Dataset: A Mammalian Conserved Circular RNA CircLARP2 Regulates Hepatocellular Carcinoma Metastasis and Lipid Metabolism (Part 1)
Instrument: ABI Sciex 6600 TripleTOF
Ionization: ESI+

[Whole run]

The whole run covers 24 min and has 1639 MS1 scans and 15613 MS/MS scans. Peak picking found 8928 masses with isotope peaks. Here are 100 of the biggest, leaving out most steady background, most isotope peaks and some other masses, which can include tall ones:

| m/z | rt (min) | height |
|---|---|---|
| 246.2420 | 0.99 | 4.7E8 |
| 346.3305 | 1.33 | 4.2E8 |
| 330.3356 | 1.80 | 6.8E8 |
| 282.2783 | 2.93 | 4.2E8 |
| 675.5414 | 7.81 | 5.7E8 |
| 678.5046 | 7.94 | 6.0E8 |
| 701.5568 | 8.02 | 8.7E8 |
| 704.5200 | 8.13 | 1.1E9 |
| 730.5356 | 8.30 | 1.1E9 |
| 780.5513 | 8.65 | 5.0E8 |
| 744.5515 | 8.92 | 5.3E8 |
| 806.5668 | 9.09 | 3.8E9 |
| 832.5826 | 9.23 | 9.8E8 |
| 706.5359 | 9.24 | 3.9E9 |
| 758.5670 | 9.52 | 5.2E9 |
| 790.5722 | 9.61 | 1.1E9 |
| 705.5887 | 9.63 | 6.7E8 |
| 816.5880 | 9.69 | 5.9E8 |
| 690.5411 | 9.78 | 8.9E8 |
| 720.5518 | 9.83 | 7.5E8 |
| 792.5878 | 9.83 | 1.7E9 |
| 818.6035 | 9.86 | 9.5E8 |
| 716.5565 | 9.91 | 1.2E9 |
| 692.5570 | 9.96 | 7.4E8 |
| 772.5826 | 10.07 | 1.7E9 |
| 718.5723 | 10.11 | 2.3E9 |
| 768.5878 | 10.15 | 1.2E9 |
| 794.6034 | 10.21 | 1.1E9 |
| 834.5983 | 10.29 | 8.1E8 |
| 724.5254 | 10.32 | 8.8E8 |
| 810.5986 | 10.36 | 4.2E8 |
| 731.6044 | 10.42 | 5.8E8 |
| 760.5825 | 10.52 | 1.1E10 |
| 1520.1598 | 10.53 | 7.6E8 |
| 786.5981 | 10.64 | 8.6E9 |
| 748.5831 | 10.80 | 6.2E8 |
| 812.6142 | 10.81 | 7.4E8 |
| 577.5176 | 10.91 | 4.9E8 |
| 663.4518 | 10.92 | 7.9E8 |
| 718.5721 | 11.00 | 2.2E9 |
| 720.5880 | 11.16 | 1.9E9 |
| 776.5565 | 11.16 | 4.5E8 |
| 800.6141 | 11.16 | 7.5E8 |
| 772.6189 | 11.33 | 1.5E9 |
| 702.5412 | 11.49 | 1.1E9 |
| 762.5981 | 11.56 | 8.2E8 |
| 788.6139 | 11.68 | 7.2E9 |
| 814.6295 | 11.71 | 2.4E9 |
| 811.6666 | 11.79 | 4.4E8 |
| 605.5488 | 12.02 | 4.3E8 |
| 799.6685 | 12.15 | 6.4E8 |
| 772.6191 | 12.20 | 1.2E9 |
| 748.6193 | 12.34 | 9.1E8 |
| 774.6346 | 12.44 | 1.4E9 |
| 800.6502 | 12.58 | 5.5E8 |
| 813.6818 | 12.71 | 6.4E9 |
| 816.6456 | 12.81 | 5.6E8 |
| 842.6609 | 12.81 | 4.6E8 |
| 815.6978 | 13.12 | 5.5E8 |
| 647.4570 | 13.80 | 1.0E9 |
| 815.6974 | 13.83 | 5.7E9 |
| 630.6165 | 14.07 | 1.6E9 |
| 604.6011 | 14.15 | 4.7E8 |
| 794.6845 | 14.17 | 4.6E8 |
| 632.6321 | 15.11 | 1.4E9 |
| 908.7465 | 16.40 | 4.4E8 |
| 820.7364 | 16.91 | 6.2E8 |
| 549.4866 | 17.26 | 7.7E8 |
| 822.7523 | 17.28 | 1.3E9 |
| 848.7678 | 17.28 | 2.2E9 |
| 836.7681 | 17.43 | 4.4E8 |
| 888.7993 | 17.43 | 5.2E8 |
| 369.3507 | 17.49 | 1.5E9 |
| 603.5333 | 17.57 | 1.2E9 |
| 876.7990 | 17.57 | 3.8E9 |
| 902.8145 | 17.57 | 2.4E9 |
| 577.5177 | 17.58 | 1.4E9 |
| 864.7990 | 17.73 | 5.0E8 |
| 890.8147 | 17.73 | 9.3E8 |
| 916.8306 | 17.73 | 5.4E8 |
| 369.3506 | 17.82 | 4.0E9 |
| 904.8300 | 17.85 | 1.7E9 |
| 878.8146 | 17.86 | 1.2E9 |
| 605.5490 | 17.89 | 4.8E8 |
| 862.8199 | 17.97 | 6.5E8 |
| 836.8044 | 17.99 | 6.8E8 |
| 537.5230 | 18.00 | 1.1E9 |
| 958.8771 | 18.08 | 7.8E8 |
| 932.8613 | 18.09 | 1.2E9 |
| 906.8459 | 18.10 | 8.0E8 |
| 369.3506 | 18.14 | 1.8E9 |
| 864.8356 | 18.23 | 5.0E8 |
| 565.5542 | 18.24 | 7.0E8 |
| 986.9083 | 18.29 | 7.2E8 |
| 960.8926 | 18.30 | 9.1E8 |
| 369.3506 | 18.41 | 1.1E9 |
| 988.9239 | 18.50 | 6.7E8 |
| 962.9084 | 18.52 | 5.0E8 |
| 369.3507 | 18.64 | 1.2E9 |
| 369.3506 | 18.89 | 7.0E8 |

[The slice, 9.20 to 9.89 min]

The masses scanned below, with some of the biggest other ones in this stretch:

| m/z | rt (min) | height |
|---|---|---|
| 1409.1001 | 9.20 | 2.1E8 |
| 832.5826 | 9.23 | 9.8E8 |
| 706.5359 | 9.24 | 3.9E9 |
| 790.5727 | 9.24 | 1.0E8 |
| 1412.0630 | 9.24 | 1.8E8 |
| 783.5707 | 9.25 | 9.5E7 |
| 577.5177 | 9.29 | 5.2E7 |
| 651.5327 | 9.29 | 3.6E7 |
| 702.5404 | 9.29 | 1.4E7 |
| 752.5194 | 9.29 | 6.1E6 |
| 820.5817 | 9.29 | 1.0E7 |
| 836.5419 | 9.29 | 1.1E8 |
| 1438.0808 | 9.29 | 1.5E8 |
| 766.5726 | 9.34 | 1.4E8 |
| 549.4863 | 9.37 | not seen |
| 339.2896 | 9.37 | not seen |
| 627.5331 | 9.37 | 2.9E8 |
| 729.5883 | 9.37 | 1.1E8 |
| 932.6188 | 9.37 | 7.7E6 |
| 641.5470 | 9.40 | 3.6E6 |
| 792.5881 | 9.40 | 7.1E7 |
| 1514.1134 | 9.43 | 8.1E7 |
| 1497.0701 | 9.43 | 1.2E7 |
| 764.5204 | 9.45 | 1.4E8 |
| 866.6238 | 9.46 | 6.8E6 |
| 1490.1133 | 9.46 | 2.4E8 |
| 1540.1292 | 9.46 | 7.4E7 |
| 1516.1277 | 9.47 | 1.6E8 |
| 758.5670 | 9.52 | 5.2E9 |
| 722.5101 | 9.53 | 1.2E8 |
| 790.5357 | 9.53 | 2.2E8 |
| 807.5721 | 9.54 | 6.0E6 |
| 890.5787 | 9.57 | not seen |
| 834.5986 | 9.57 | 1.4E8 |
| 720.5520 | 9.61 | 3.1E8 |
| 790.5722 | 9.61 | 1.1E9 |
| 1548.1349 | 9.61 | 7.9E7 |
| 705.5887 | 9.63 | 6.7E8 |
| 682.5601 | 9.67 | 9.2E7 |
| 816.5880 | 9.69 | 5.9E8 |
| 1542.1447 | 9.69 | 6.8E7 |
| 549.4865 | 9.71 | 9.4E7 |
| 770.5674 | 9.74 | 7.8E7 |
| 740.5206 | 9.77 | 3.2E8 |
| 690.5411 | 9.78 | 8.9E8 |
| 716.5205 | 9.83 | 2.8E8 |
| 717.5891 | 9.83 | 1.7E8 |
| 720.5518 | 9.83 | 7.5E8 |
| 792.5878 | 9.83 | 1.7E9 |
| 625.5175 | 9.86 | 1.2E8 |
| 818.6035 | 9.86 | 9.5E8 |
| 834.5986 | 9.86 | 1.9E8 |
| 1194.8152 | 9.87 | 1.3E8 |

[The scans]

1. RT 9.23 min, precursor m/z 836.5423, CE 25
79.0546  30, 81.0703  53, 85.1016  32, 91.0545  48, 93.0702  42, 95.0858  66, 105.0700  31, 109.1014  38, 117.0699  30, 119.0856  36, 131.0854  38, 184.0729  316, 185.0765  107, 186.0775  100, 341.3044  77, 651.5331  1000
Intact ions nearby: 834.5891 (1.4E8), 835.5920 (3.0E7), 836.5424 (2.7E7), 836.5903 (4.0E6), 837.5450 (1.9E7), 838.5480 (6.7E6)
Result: phosphatidylserine; PS 40:6; C46H78NO10P; [M+H]+.
Peaks:
- 341.3044: C21H41O3+
- 95.0858: C7H11+
- 93.0702: C7H9+
- 91.0545: C7H7+
- 81.0703: C6H9+

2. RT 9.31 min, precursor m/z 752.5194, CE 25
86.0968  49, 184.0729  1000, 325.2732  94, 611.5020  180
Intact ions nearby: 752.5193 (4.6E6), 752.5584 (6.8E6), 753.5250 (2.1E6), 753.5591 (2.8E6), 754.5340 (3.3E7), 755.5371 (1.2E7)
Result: The ion is C42H75NO8P+. (p = 0.97).
Peaks:
- 325.2732: C20H37O3+
- 184.0729: C5H15NO4P+
- 86.0968: C5H12N+

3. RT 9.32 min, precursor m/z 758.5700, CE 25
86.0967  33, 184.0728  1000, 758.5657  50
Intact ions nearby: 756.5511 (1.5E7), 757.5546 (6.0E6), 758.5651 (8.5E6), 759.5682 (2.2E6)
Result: [M+H]+ of PC 34:2, C42H80NO8P. (p = 0.99).
Peaks:
- 758.5657: C42H81NO8P+ precursor
- 184.0728: C5H15NO4P+

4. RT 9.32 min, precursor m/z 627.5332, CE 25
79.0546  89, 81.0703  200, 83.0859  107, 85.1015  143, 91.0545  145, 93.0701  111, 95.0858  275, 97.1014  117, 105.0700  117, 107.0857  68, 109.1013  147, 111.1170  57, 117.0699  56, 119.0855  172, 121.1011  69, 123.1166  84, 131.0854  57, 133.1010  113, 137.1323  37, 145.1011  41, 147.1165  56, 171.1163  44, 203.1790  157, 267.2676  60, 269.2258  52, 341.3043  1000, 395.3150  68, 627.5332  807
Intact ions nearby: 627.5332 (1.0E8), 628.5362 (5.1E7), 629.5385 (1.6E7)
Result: The ion is C41H71O4+. (p = 0.96).
Peaks:
- 627.5332: C41H71O4+ precursor
- 395.3150: C24H43O4+
- 341.3043: C21H41O3+
- 269.2258: C20H29+
- 267.2676: C18H35O+
- 203.1790: C15H23+
- 171.1163: C13H15+
- 147.1165: C11H15+
- 145.1011: C11H13+
- 133.1010: C10H13+
- 131.0854: C10H11+
- 123.1166: C9H15+
- 121.1011: C9H13+
- 119.0855: C9H11+
- 117.0699: C9H9+
- 111.1170: C8H15+
- 109.1013: C8H13+
- 107.0857: C8H11+
- 105.0700: C8H9+
- 97.1014: C7H13+
- 95.0858: C7H11+
- 93.0701: C7H9+
- 91.0545: C7H7+
- 85.1015: C6H13+
- 83.0859: C6H11+
- 81.0703: C6H9+
- 79.0546: C6H7+

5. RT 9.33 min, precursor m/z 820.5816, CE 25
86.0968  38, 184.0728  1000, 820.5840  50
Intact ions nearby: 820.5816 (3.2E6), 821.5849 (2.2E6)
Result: Likely formula C47H82NO8P ([M+H]+, ion C47H83NO8P+). (p = 0.96).
Peaks:
- 820.5840: C47H83NO8P+ precursor
- 184.0728: C5H15NO4P+

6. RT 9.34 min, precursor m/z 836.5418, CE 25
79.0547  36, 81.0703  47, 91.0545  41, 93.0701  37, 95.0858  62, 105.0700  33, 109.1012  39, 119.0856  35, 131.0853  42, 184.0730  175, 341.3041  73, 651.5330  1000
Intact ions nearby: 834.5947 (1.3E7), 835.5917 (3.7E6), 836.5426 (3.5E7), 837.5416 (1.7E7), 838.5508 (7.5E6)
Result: Level 3: PS 40:6 | C46H78NO10P | [M+H]+. Only the total of carbons and double bonds is known.
Peaks:
- 341.3041: C21H41O3+
- 131.0853: C10H11+
- 95.0858: C7H11+
- 91.0545: C7H7+
- 81.0703: C6H9+

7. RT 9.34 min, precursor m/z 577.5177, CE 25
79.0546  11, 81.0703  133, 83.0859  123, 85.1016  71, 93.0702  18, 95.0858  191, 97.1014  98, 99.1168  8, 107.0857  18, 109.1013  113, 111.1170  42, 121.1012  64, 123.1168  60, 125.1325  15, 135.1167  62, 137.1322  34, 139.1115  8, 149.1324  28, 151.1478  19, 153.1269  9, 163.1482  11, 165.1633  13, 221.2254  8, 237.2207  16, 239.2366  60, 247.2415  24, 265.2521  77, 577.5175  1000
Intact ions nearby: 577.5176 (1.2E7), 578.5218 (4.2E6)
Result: The ion is C37H69O4+. (p = 1.00). Likely class: Glycerolipids.
Peaks:
- 577.5175: C37H69O4+ precursor
- 265.2521: C18H33O+
- 247.2415: C18H31+
- 239.2366: C16H31O+
- 237.2207: C16H29O+
- 165.1633: C12H21+
- 163.1482: C12H19+
- 153.1269: C10H17O+
- 151.1478: C11H19+
- 149.1324: C11H17+
- 139.1115: C9H15O+
- 137.1322: C10H17+
- 135.1167: C10H15+
- 125.1325: C9H17+
- 123.1168: C9H15+
- 121.1012: C9H13+
- 111.1170: C8H15+
- 109.1013: C8H13+
- 107.0857: C8H11+
- 99.1168: C7H15+
- 97.1014: C7H13+
- 95.0858: C7H11+
- 93.0702: C7H9+
- 85.1016: C6H13+
- 83.0859: C6H11+
- 81.0703: C6H9+
- 79.0546: C6H7+

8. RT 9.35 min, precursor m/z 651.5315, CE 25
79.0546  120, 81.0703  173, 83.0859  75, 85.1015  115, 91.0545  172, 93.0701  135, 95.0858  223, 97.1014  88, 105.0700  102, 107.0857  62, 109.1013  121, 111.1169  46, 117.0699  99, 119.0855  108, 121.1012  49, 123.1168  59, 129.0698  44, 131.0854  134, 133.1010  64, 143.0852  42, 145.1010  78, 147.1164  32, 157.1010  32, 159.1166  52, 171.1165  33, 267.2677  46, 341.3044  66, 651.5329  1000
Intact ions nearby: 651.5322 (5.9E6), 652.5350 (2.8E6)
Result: Likely formula C43H72O5 ([M+H-H2O]+, ion C43H71O4+). (p = 0.93).
Peaks:
- 651.5329: C43H71O4+ precursor
- 341.3044: C21H41O3+
- 267.2677: C18H35O+
- 171.1165: C13H15+
- 159.1166: C12H15+
- 157.1010: C12H13+
- 147.1164: C11H15+
- 145.1010: C11H13+
- 143.0852: C11H11+
- 133.1010: C10H13+
- 131.0854: C10H11+
- 129.0698: C10H9+
- 123.1168: C9H15+
- 121.1012: C9H13+
- 119.0855: C9H11+
- 117.0699: C9H9+
- 111.1169: C8H15+
- 109.1013: C8H13+
- 107.0857: C8H11+
- 105.0700: C8H9+
- 97.1014: C7H13+
- 95.0858: C7H11+
- 93.0701: C7H9+
- 91.0545: C7H7+
- 85.1015: C6H13+
- 83.0859: C6H11+
- 81.0703: C6H9+
- 79.0546: C6H7+

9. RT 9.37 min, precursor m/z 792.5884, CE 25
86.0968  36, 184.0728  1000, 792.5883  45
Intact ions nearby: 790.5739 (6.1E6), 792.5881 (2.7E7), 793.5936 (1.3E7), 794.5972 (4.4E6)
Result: Probably PC O-38:6, C46H82NO7P, as [M+H]+. (p = 0.87).
Peaks:
- 792.5883: C46H83NO7P+ precursor
- 184.0728: C5H15NO4P+

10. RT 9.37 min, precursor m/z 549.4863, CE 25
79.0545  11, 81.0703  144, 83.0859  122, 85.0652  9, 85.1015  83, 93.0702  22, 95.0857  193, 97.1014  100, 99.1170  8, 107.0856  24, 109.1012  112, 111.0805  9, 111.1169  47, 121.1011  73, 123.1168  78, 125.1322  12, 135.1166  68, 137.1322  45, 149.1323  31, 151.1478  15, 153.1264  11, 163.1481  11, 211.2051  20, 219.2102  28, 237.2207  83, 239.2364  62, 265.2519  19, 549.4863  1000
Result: The ion is C35H65O4+. (p = 1.00). Likely class: Glycerolipids.
Peaks:
- 549.4863: C35H65O4+ precursor
- 265.2519: C18H33O+
- 239.2364: C16H31O+
- 237.2207: C16H29O+
- 219.2102: C16H27+
- 211.2051: C14H27O+
- 163.1481: C12H19+
- 151.1478: C11H19+
- 149.1323: C11H17+
- 137.1322: C10H17+
- 135.1166: C10H15+
- 125.1322: C9H17+
- 123.1168: C9H15+
- 121.1011: C9H13+
- 111.1169: C8H15+
- 111.0805: C7H11O+
- 109.1012: C8H13+
- 107.0856: C8H11+
- 99.1170: C7H15+
- 97.1014: C7H13+
- 95.0857: C7H11+
- 93.0702: C7H9+
- 85.1015: C6H13+
- 85.0652: C5H9O+
- 83.0859: C6H11+
- 81.0703: C6H9+
- 79.0545: C6H7+

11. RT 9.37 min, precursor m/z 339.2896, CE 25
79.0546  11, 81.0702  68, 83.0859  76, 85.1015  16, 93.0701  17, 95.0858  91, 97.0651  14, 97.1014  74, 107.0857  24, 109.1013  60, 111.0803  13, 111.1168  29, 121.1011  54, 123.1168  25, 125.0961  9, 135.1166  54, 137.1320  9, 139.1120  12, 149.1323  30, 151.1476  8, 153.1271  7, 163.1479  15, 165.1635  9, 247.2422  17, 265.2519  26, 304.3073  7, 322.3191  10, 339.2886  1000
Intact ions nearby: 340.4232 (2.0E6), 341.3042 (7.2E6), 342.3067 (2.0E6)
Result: The ion is C21H39O3+. Possibly formed in the source. (p = 1.00).
Peaks:
- 339.2886: C21H39O3+ precursor
- 265.2519: C18H33O+ loss of C3H6O2
- 247.2422: C18H31+ loss of C3H8O3
- 165.1635: C12H21+ loss of C9H18O3
- 163.1479: C12H19+ loss of C9H20O3
- 153.1271: C10H17O+ loss of C11H22O2
- 151.1476: C11H19+ loss of C10H20O3
- 149.1323: C11H17+ loss of C10H22O3
- 139.1120: C9H15O+
- 137.1320: C10H17+
- 135.1166: C10H15+
- 125.0961: C8H13O+
- 123.1168: C9H15+
- 121.1011: C9H13+
- 111.1168: C8H15+
- 111.0803: C7H11O+
- 109.1013: C8H13+
- 107.0857: C8H11+
- 97.1014: C7H13+
- 97.0651: C6H9O+
- 95.0858: C7H11+
- 93.0701: C7H9+
- 85.1015: C6H13+
- 83.0859: C6H11+
- 81.0702: C6H9+
- 79.0546: C6H7+

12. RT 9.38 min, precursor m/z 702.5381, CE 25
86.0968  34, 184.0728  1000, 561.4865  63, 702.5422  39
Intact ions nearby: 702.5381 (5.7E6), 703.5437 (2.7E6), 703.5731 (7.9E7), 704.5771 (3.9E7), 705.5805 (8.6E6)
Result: Tentative composition C39H77NO7P+.
Peaks:
- 702.5422: C39H77NO7P+ precursor
- 561.4865: C36H65O4+
- 184.0728: C5H15NO4P+

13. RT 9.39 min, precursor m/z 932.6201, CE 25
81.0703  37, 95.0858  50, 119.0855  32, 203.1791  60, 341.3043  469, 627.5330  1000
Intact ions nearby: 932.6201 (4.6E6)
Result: Tentative composition C49H91NO13P+. The call may need more than this one scan. (p = 0.70).
Peaks:
- 627.5330: C41H71O4+
- 341.3043: C21H41O3+
- 203.1791: C15H23+
- 95.0858: C7H11+

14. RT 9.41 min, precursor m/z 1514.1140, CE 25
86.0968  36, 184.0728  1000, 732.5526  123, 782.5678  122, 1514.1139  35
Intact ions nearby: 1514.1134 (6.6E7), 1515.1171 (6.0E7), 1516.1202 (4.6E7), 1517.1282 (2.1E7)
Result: A weak lead: PC 33:1, C41H80NO8P, [2M+Na]+. This ion alone may not settle the call. (p = 0.63)

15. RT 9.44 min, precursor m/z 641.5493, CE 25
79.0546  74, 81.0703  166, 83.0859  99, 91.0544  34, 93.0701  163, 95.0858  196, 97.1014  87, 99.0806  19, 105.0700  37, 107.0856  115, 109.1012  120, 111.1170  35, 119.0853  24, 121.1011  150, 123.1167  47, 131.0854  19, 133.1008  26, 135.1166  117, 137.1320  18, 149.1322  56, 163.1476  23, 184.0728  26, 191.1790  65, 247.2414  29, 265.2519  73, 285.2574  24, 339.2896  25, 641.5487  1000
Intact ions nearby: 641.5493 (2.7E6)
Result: Tentative composition C42H73O4+.
Peaks:
- 641.5487: C42H73O4+ precursor
- 339.2896: C21H39O3+
- 285.2574: C21H33+
- 265.2519: C18H33O+
- 247.2414: C18H31+
- 191.1790: C14H23+
- 163.1476: C12H19+
- 149.1322: C11H17+
- 137.1320: C10H17+
- 135.1166: C10H15+
- 133.1008: C10H13+
- 131.0854: C10H11+
- 123.1167: C9H15+
- 121.1011: C9H13+
- 119.0853: C9H11+
- 111.1170: C8H15+
- 109.1012: C8H13+
- 107.0856: C8H11+
- 105.0700: C8H9+
- 99.0806: C6H11O+
- 97.1014: C7H13+
- 95.0858: C7H11+
- 93.0701: C7H9+
- 91.0544: C7H7+
- 83.0859: C6H11+
- 81.0703: C6H9+
- 79.0546: C6H7+

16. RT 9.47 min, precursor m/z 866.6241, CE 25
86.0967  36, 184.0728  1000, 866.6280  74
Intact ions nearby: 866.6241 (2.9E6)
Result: Tentative composition C49H89NO9P+.
Peaks:
- 866.6280: C49H89NO9P+ precursor
- 184.0728: C5H15NO4P+

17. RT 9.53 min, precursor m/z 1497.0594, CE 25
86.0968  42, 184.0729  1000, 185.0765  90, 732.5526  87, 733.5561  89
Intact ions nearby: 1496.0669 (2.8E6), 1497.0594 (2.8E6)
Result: Probably PE 36:4, C41H74NO8P, as [2M+NH4]+. This ion alone may not settle the call. (p = 0.82).
Peaks:
- 184.0729: C5H15NO4P+
- 86.0968: C5H12N+

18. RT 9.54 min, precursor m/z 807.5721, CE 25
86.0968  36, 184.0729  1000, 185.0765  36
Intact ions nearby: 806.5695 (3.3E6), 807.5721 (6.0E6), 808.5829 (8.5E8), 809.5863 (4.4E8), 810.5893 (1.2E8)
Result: Probably PC 38:6, C46H80NO8P, as [M+H]+. What was isolated is the M+1 isotope of that ion. (p = 0.73)

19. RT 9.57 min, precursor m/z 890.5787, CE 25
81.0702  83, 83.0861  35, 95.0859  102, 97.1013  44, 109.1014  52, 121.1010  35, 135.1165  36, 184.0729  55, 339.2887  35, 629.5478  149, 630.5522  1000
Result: Probably PI 38:3, C47H85O13P, as [M+H]+. What was isolated is the M+1 isotope of that ion. (p = 0.82)

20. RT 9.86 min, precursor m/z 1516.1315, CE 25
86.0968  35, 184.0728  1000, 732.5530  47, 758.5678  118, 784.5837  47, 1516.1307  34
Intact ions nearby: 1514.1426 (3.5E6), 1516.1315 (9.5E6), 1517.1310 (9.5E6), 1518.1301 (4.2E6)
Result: This mass peaks at the same time as that of scan 3, and together they fit one molecule, C42H80NO8P, as [M+H]+ there and [2M+H]+ here. A weak lead: PC 34:2, C42H80NO8P, [2M+H]+. This ion alone may not settle the call. (p = 0.66).
Peaks:
- 1516.1307: C84H161N2O16P2+ precursor
- 184.0728: C5H15NO4P+

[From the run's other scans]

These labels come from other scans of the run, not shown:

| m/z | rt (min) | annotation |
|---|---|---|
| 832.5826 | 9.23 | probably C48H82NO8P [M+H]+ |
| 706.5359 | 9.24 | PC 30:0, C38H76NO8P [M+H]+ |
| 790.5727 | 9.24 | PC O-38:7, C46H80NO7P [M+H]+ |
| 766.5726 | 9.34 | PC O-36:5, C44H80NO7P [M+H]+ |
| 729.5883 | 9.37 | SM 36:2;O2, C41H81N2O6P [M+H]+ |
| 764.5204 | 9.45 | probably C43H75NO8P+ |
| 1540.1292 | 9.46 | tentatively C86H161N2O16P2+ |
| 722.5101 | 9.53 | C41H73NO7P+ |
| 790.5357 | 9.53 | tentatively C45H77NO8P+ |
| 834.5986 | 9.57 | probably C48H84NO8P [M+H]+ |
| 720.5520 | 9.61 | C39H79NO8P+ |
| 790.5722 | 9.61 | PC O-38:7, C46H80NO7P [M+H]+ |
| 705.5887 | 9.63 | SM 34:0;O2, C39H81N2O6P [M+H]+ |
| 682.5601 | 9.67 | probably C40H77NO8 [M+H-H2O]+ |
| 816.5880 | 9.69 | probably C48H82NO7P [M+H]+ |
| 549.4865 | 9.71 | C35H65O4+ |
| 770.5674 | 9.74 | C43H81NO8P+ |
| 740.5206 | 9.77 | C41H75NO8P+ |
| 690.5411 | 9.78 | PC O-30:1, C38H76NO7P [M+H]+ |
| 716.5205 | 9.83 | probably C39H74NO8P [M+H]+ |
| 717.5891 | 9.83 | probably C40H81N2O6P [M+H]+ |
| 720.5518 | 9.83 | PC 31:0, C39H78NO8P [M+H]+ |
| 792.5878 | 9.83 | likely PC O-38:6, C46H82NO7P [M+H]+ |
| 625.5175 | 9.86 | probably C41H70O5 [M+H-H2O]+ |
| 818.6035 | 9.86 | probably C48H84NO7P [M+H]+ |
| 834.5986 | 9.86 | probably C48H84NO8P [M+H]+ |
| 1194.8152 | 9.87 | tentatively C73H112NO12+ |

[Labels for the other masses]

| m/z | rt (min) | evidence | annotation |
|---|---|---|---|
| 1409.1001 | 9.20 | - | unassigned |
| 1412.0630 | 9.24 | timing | probably [2M+H]+ of the molecule that gives 706.5359 (PC 30:0) |
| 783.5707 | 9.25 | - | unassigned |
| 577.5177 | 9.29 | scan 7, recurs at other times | C37H69O4+ (perhaps background, or a peak's tail) |
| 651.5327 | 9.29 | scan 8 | probably C43H72O5 [M+H-H2O]+ |
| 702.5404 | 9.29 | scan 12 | tentatively C39H77NO7P+ |
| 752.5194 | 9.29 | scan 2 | C42H75NO8P+ |
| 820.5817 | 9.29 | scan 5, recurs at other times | probably C47H82NO8P [M+H]+ (perhaps background, or a peak's tail) |
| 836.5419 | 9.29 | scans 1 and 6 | PS 40:6, C46H78NO10P [M+H]+ |
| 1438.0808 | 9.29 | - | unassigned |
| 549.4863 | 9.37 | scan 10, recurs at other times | C35H65O4+ (not in the survey scan, so doubtful) (perhaps background, or a peak's tail) |
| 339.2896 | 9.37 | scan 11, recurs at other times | C21H39O3+ (not in the survey scan, so doubtful) (perhaps background, or a peak's tail) |
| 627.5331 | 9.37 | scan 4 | C41H71O4+ |
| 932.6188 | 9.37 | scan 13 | tentatively C49H91NO13P+ |
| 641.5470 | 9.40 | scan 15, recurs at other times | tentatively C42H73O4+ (perhaps background, or a peak's tail) |
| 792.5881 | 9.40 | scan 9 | likely PC O-38:6, C46H82NO7P [M+H]+ |
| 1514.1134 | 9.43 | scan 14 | tentatively PC 33:1, C41H80NO8P [2M+Na]+ |
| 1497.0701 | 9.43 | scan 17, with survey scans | probably an isotope peak of 1496.0670, and not the ion that its scan alone suggests |
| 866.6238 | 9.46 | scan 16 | tentatively C49H89NO9P+ |
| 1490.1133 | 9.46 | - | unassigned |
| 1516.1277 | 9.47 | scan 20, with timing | probably [2M+H]+ of the molecule that gives 758.5670 (PC 34:2) |
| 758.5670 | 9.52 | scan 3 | PC 34:2, C42H80NO8P [M+H]+ |
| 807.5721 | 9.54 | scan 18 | perhaps an isotope peak of C46H81NO8P+ |
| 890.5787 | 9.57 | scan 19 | perhaps an isotope peak of C47H86O13P+ (not in the survey scan, so doubtful) |
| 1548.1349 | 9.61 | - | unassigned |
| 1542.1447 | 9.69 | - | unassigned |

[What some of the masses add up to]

- At 9.24 min, 2 masses probably come from one molecule, PC 30:0 (C38H76NO8P): 706.5359 [M+H]+ and 1412.0630 [2M+H]+.
- At 9.52 min, 2 masses probably come from one molecule, PC 34:2 (C42H80NO8P): 758.5670 [M+H]+ and 1516.1277 [2M+H]+.